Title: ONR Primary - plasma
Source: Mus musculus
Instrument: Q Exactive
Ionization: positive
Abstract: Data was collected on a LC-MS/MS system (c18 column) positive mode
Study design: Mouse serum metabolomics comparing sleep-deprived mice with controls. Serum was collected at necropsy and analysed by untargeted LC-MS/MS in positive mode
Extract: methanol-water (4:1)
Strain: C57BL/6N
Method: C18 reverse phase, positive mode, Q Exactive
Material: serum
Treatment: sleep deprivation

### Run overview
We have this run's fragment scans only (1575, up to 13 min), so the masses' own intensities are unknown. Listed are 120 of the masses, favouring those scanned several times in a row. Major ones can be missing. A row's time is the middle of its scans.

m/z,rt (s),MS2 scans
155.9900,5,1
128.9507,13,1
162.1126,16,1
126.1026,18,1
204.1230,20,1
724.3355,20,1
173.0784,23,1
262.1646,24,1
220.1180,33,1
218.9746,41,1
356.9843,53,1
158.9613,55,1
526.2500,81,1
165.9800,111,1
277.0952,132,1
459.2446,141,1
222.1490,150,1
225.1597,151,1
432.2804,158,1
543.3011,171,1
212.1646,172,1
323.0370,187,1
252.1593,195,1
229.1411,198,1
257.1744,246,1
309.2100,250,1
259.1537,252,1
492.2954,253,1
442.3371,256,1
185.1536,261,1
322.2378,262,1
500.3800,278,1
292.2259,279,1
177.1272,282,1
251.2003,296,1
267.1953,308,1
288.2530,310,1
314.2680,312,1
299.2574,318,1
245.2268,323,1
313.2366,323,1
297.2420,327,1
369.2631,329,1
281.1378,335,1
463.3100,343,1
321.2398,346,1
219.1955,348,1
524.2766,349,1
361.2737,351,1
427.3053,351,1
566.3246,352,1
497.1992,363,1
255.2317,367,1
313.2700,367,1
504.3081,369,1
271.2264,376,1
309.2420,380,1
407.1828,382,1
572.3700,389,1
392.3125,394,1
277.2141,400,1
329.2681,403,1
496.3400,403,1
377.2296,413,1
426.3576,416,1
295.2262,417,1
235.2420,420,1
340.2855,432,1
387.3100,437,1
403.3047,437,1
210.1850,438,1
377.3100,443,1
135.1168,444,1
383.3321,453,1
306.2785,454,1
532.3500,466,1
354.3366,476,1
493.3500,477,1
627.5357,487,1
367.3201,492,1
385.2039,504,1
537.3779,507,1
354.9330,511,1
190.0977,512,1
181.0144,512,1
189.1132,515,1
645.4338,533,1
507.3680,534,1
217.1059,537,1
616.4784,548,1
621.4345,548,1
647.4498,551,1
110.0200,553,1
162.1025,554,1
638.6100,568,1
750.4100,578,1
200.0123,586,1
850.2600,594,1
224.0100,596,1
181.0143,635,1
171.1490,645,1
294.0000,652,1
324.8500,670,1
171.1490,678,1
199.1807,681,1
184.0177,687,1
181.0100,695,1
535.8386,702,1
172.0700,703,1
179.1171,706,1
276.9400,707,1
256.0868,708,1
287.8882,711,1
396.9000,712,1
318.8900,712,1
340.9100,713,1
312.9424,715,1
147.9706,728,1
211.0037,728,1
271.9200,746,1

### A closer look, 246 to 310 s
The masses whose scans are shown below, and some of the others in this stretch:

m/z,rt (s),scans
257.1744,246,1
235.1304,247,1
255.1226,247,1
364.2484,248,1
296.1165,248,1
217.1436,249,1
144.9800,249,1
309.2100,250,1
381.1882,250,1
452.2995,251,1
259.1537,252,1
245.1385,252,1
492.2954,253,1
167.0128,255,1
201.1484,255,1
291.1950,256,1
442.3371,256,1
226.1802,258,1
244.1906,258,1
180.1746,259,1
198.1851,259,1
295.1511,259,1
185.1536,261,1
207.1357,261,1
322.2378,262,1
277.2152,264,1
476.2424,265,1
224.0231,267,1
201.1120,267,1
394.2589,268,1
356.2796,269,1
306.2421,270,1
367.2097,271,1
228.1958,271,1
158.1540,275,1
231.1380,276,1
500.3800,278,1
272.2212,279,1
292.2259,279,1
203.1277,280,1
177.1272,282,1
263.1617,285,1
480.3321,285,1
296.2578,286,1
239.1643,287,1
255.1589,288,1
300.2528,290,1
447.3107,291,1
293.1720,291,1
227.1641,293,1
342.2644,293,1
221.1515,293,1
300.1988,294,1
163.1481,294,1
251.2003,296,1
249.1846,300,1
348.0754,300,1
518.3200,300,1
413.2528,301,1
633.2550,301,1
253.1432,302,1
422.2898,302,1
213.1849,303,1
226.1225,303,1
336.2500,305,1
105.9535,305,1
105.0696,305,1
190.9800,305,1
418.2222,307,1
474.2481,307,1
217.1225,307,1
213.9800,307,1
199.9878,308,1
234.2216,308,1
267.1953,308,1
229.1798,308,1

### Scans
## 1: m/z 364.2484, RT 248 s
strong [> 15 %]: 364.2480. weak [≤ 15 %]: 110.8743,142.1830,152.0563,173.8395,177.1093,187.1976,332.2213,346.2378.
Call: Ion formula C21H34NO4+; adduct and structure open. A better scan would help confirm this. Estimated probability 0.96.
Chance of each structure for C21H33NO4 [M+H]+:
  COc1cc2c(cc1OCCCO)CCN1CC(CC(C)C)C(O)CC21: 0.10
  Cardiopetalidine, CCN1CC2(C)CCC(O)C34C5CC6CCC(O)(C5C6O)C(O)(CC23)C14: 0.07
  CCN1CC2(C)CCC(O)C34C1C(CC23)C1(O)CC2(OC)CC4C21CO: 0.05
  something else: 0.78
Annotated peaks:
  332.2213 C20H30NO3+ (loss of CH4O)
  346.2378 C21H32NO3+ (loss of H2O)
  364.2480 C21H34NO4+ (precursor)

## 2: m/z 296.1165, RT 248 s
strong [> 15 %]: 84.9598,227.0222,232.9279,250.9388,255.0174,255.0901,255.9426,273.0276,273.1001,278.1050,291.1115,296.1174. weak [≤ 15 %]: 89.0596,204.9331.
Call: Losses from the precursor: H2O to 278.1050. By mass alone: 89.0596 C4H9O2+.

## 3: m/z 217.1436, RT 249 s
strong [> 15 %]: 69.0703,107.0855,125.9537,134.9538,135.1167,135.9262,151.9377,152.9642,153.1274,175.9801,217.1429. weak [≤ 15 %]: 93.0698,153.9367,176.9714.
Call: Ion formula C11H21O4+; adduct and structure open. A better scan would help confirm this. Much of the strong signal is not assigned to this ion.

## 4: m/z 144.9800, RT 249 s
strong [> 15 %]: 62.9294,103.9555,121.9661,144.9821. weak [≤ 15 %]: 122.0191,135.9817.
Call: Likely inorganic or metal-containing ion. Estimated probability 0.80.

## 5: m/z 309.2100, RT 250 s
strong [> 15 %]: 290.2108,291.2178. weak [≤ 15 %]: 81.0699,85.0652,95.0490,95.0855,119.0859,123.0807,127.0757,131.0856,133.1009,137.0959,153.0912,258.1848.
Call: By mass alone: 85.0652 C5H9O+, 81.0699 C6H9+.

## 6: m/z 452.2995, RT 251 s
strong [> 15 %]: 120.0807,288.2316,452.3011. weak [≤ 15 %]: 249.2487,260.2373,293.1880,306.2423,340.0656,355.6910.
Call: Best ion formula, uncertain: C25H42NO6+. A better scan would help confirm this. Estimated probability 0.86.
Annotated peaks:
  120.0807 C8H10N+
  260.2373 C18H30N+
  288.2316 C19H30NO+
  306.2423 C19H32NO2+
  452.3011 C25H42NO6+ (precursor)

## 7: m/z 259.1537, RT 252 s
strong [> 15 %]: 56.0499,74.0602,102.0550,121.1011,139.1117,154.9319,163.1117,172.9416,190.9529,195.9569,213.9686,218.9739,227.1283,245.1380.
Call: Best ion formula, uncertain: C13H23O5+. A better scan would help confirm this. Much of the strong signal is not assigned to this ion.

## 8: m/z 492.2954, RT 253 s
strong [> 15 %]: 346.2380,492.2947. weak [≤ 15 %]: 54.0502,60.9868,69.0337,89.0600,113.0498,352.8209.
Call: Ion formula C27H42NO7+; adduct and structure open. Estimated probability 0.92.
Annotated peaks:
  69.0337 C4H5O+
  346.2380 C21H32NO3+
  492.2947 C27H42NO7+ (precursor)

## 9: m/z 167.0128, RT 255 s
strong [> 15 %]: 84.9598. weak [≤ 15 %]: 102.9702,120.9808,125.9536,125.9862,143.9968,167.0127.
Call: Likely inorganic or metal-containing ion. Estimated probability 0.80.

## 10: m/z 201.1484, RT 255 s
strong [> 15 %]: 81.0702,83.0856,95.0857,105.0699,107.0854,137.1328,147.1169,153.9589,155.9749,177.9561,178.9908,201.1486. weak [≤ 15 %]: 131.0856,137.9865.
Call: C11H21O3+; most likely C11H20O3 as [M+H]+. No structure assigned. Estimated probability 0.91.
Annotated peaks:
  81.0702 C6H9+
  83.0856 C6H11+
  95.0857 C7H11+
  105.0699 C8H9+
  107.0854 C8H11+
  131.0856 C10H11+
  137.1328 C10H17+ (loss of CH2O2 + H2O)
  147.1169 C11H15+ (loss of 3 H2O)
  201.1486 C11H21O3+ (precursor)

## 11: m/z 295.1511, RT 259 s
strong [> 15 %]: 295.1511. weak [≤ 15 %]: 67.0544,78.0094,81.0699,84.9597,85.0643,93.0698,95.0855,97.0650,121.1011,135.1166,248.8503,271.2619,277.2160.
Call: Ion formula C14H24NaO5+; adduct and structure open. This ion alone may not settle the call. Estimated probability 0.94.
Annotated peaks:
  67.0544 C5H7+
  81.0699 C6H9+
  85.0643 C5H9O+
  93.0698 C7H9+
  95.0855 C7H11+
  97.0650 C6H9O+
  121.1011 C9H13+
  135.1166 C10H15+
  295.1511 C14H24NaO5+ (precursor)

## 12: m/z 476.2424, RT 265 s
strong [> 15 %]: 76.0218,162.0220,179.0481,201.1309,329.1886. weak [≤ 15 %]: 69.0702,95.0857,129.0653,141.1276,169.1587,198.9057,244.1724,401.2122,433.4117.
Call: Formula candidates: C21H38N3O7S+ 0.09. Losses from the precursor: C2H5NO2 to 401.2122. By mass alone: 169.1587 C11H21O+, 141.1276 C9H17O+, 129.0653 C5H9N2O2+, 95.0857 C7H11+, 69.0702 C5H9+.

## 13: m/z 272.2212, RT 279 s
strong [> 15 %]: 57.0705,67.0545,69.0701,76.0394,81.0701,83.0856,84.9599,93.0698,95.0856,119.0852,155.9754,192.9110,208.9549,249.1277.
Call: Ion formula C15H30NO3+; adduct and structure open. Estimated probability 0.99.
Chance of each structure for C15H29NO3 [M+H]+:
  Gly-C13:0, CCCCCCCCCCCCC(=O)NCC(=O)O: 0.13
  something else: 0.87
Annotated peaks:
  57.0705 C4H9+
  67.0545 C5H7+
  69.0701 C5H9+
  76.0394 C2H6NO2+
  81.0701 C6H9+
  83.0856 C6H11+
  93.0698 C7H9+
  95.0856 C7H11+
  119.0852 C9H11+

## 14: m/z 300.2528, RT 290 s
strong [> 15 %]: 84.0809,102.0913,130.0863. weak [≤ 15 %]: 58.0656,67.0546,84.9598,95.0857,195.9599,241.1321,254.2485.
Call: C17H34NO3+; most likely C17H33NO3 as [M+H]+. No structure assigned. Estimated probability 0.81. Likely class: Carboxylic acids and derivatives.
Annotated peaks:
  84.0809 C5H10N+
  102.0913 C5H12NO+
  130.0863 C6H12NO2+

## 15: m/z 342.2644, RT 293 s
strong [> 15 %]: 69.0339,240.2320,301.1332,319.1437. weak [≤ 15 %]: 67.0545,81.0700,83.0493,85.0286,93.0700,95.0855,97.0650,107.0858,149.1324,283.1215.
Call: Best ion formula, uncertain: C19H36NO4+. Estimated probability 0.76.
Annotated peaks:
  67.0545 C5H7+
  69.0339 C4H5O+
  81.0700 C6H9+
  83.0493 C5H7O+
  85.0286 C4H5O2+
  93.0700 C7H9+
  95.0855 C7H11+
  97.0650 C6H9O+
  107.0858 C8H11+
  149.1324 C11H17+
  240.2320 C15H30NO+

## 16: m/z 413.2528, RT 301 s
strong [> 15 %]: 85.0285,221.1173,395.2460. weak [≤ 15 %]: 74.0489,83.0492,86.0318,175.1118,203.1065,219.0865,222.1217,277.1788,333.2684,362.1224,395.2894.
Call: C22H37O7+; most likely C22H36O7 as [M+H]+. No structure assigned. Estimated probability 0.77.
Annotated peaks:
  83.0492 C5H7O+
  85.0285 C4H5O2+
  175.1118 C12H15O+
  203.1065 C13H15O2+
  219.0865 C9H15O6+
  221.1173 C13H17O3+
  277.1788 C17H25O3+

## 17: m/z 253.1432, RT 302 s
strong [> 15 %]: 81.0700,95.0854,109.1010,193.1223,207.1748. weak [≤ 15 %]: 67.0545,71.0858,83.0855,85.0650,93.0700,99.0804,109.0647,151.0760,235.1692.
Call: C14H21O4+; most likely C14H20O4 as [M+H]+. No structure assigned. Estimated probability 0.89.
Annotated peaks:
  67.0545 C5H7+
  71.0858 C5H11+
  81.0700 C6H9+
  83.0855 C6H11+
  85.0650 C5H9O+
  93.0700 C7H9+
  95.0854 C7H11+
  99.0804 C6H11O+
  109.0647 C7H9O+
  109.1010 C8H13+
  151.0760 C9H11O2+
  193.1223 C12H17O2+ (loss of C2H4O2)

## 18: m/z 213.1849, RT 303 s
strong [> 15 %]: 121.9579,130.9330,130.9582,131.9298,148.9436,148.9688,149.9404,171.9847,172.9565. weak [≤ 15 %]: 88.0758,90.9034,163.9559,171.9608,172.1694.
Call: Best ion formula, uncertain: C13H25O2+. Much of the strong signal is not assigned to this ion.

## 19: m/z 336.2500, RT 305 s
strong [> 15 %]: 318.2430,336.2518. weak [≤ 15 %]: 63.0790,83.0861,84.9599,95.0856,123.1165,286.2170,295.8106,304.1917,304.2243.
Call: Best ion formula, uncertain: C18H35NNaO3+. A better scan would help confirm this.

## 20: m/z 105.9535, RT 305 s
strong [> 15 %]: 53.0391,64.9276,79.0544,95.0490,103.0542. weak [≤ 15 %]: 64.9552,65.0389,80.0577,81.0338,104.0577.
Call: Likely inorganic or metal-containing ion. A better scan would help confirm this. Estimated probability 0.78.

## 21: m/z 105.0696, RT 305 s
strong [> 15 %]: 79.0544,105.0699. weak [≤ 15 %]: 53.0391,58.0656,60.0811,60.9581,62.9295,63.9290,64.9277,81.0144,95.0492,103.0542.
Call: Ion formula C8H9+; adduct and structure open. A better scan would help confirm this.

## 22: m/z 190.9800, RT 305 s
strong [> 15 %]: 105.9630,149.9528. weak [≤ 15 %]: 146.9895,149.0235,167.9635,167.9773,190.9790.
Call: Likely inorganic or metal-containing ion. Estimated probability 0.80.

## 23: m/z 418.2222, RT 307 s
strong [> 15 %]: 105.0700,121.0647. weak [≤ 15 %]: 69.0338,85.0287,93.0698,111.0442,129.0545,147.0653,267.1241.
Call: Level 4: C22H29N5O2 | [M+Na]+.
Annotated peaks:
  69.0338 C4H5O+
  105.0700 C8H9+
  121.0647 C8H9O+

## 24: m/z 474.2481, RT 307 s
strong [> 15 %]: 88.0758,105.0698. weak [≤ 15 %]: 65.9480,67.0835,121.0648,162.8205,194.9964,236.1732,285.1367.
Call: By mass alone: 121.0648 C8H9O+, 105.0698 C8H9+, 88.0758 C4H10NO+.

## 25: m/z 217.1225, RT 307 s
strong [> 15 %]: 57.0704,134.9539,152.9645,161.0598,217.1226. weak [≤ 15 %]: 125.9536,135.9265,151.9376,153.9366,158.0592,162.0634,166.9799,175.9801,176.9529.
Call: Best ion formula, uncertain: C14H17O2+. Estimated probability 0.72.
Annotated peaks:
  57.0704 C4H9+
  161.0598 C10H9O2+ (loss of C4H8)
  217.1226 C14H17O2+ (precursor)

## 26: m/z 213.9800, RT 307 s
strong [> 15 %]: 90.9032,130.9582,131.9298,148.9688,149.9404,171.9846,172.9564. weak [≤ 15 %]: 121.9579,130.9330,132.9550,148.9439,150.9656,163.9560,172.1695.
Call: Likely inorganic or metal-containing ion. Estimated probability 0.80.

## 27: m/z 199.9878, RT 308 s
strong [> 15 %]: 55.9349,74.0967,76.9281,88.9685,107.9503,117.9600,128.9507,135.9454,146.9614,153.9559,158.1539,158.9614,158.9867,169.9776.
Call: Likely inorganic or metal-containing ion. Estimated probability 0.80.

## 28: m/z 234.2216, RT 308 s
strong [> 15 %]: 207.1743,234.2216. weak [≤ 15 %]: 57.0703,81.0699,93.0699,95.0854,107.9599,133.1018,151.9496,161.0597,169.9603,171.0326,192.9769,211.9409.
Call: Ion formula C16H28N+; adduct and structure open. This ion alone may not settle the call.

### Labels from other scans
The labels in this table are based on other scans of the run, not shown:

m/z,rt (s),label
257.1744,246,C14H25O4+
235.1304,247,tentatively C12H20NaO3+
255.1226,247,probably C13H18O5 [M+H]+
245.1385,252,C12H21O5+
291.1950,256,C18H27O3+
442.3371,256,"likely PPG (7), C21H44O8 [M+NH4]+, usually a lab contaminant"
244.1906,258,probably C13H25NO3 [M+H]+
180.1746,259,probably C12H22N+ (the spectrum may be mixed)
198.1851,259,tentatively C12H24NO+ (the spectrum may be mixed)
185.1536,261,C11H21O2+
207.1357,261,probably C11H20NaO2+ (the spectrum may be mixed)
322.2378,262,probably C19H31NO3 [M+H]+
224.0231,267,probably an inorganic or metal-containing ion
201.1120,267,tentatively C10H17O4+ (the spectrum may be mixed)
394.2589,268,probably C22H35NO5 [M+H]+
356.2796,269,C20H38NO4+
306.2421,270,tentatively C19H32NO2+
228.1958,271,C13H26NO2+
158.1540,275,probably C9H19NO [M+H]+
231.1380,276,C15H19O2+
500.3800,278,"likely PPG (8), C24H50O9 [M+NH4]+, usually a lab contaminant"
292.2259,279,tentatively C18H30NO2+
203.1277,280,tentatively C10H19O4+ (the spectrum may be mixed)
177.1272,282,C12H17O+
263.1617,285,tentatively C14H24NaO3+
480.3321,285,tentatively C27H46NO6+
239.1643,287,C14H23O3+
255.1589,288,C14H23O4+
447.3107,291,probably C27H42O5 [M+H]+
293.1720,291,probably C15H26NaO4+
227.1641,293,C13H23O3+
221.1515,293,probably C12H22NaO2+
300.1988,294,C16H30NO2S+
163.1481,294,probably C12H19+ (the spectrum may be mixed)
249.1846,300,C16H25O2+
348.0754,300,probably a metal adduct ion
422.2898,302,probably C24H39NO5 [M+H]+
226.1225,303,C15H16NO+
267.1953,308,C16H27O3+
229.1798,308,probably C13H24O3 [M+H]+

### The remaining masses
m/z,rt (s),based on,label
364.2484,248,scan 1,probably C21H34NO4+
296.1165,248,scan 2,unknown
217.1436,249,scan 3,probably C11H21O4+ (the spectrum may be mixed)
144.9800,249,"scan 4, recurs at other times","probably an inorganic or metal-containing ion (perhaps background, or a peak's tail)"
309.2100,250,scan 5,unknown
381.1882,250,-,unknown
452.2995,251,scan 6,tentatively C25H42NO6+
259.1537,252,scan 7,tentatively C13H23O5+ (the spectrum may be mixed)
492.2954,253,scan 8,C27H42NO7+
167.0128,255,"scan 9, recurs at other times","probably an inorganic or metal-containing ion (perhaps background, or a peak's tail)"
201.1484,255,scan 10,probably C11H20O3 [M+H]+
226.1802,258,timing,probably [M+H-H2O]+ of the molecule that gives 244.1906 (C13H25NO3)
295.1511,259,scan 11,probably C14H24NaO5+
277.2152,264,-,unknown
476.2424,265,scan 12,unknown
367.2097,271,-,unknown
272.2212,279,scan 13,C15H30NO3+
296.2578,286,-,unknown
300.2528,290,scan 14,probably C17H33NO3 [M+H]+
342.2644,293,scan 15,tentatively C19H36NO4+
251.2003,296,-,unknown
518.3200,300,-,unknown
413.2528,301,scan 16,probably C22H36O7 [M+H]+
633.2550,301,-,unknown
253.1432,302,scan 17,probably C14H20O4 [M+H]+
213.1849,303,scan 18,tentatively C13H25O2+ (the spectrum may be mixed)
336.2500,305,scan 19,tentatively C18H35NNaO3+
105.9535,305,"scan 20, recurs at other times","probably an inorganic or metal-containing ion (perhaps background, or a peak's tail)"
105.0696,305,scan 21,probably C8H9+
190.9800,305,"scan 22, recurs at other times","probably an inorganic or metal-containing ion (perhaps background, or a peak's tail)"
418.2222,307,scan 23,probably C22H29N5O2 [M+Na]+
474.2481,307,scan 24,unknown
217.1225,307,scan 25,tentatively C14H17O2+
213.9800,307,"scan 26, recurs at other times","probably an inorganic or metal-containing ion (perhaps background, or a peak's tail)"
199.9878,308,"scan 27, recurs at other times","probably an inorganic or metal-containing ion (perhaps background, or a peak's tail)"
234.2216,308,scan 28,probably C16H28N+

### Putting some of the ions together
- At 258 s, 2 masses probably come from one molecule, C13H25NO3: 244.1906 [M+H]+ and 226.1802 [M+H-H2O]+.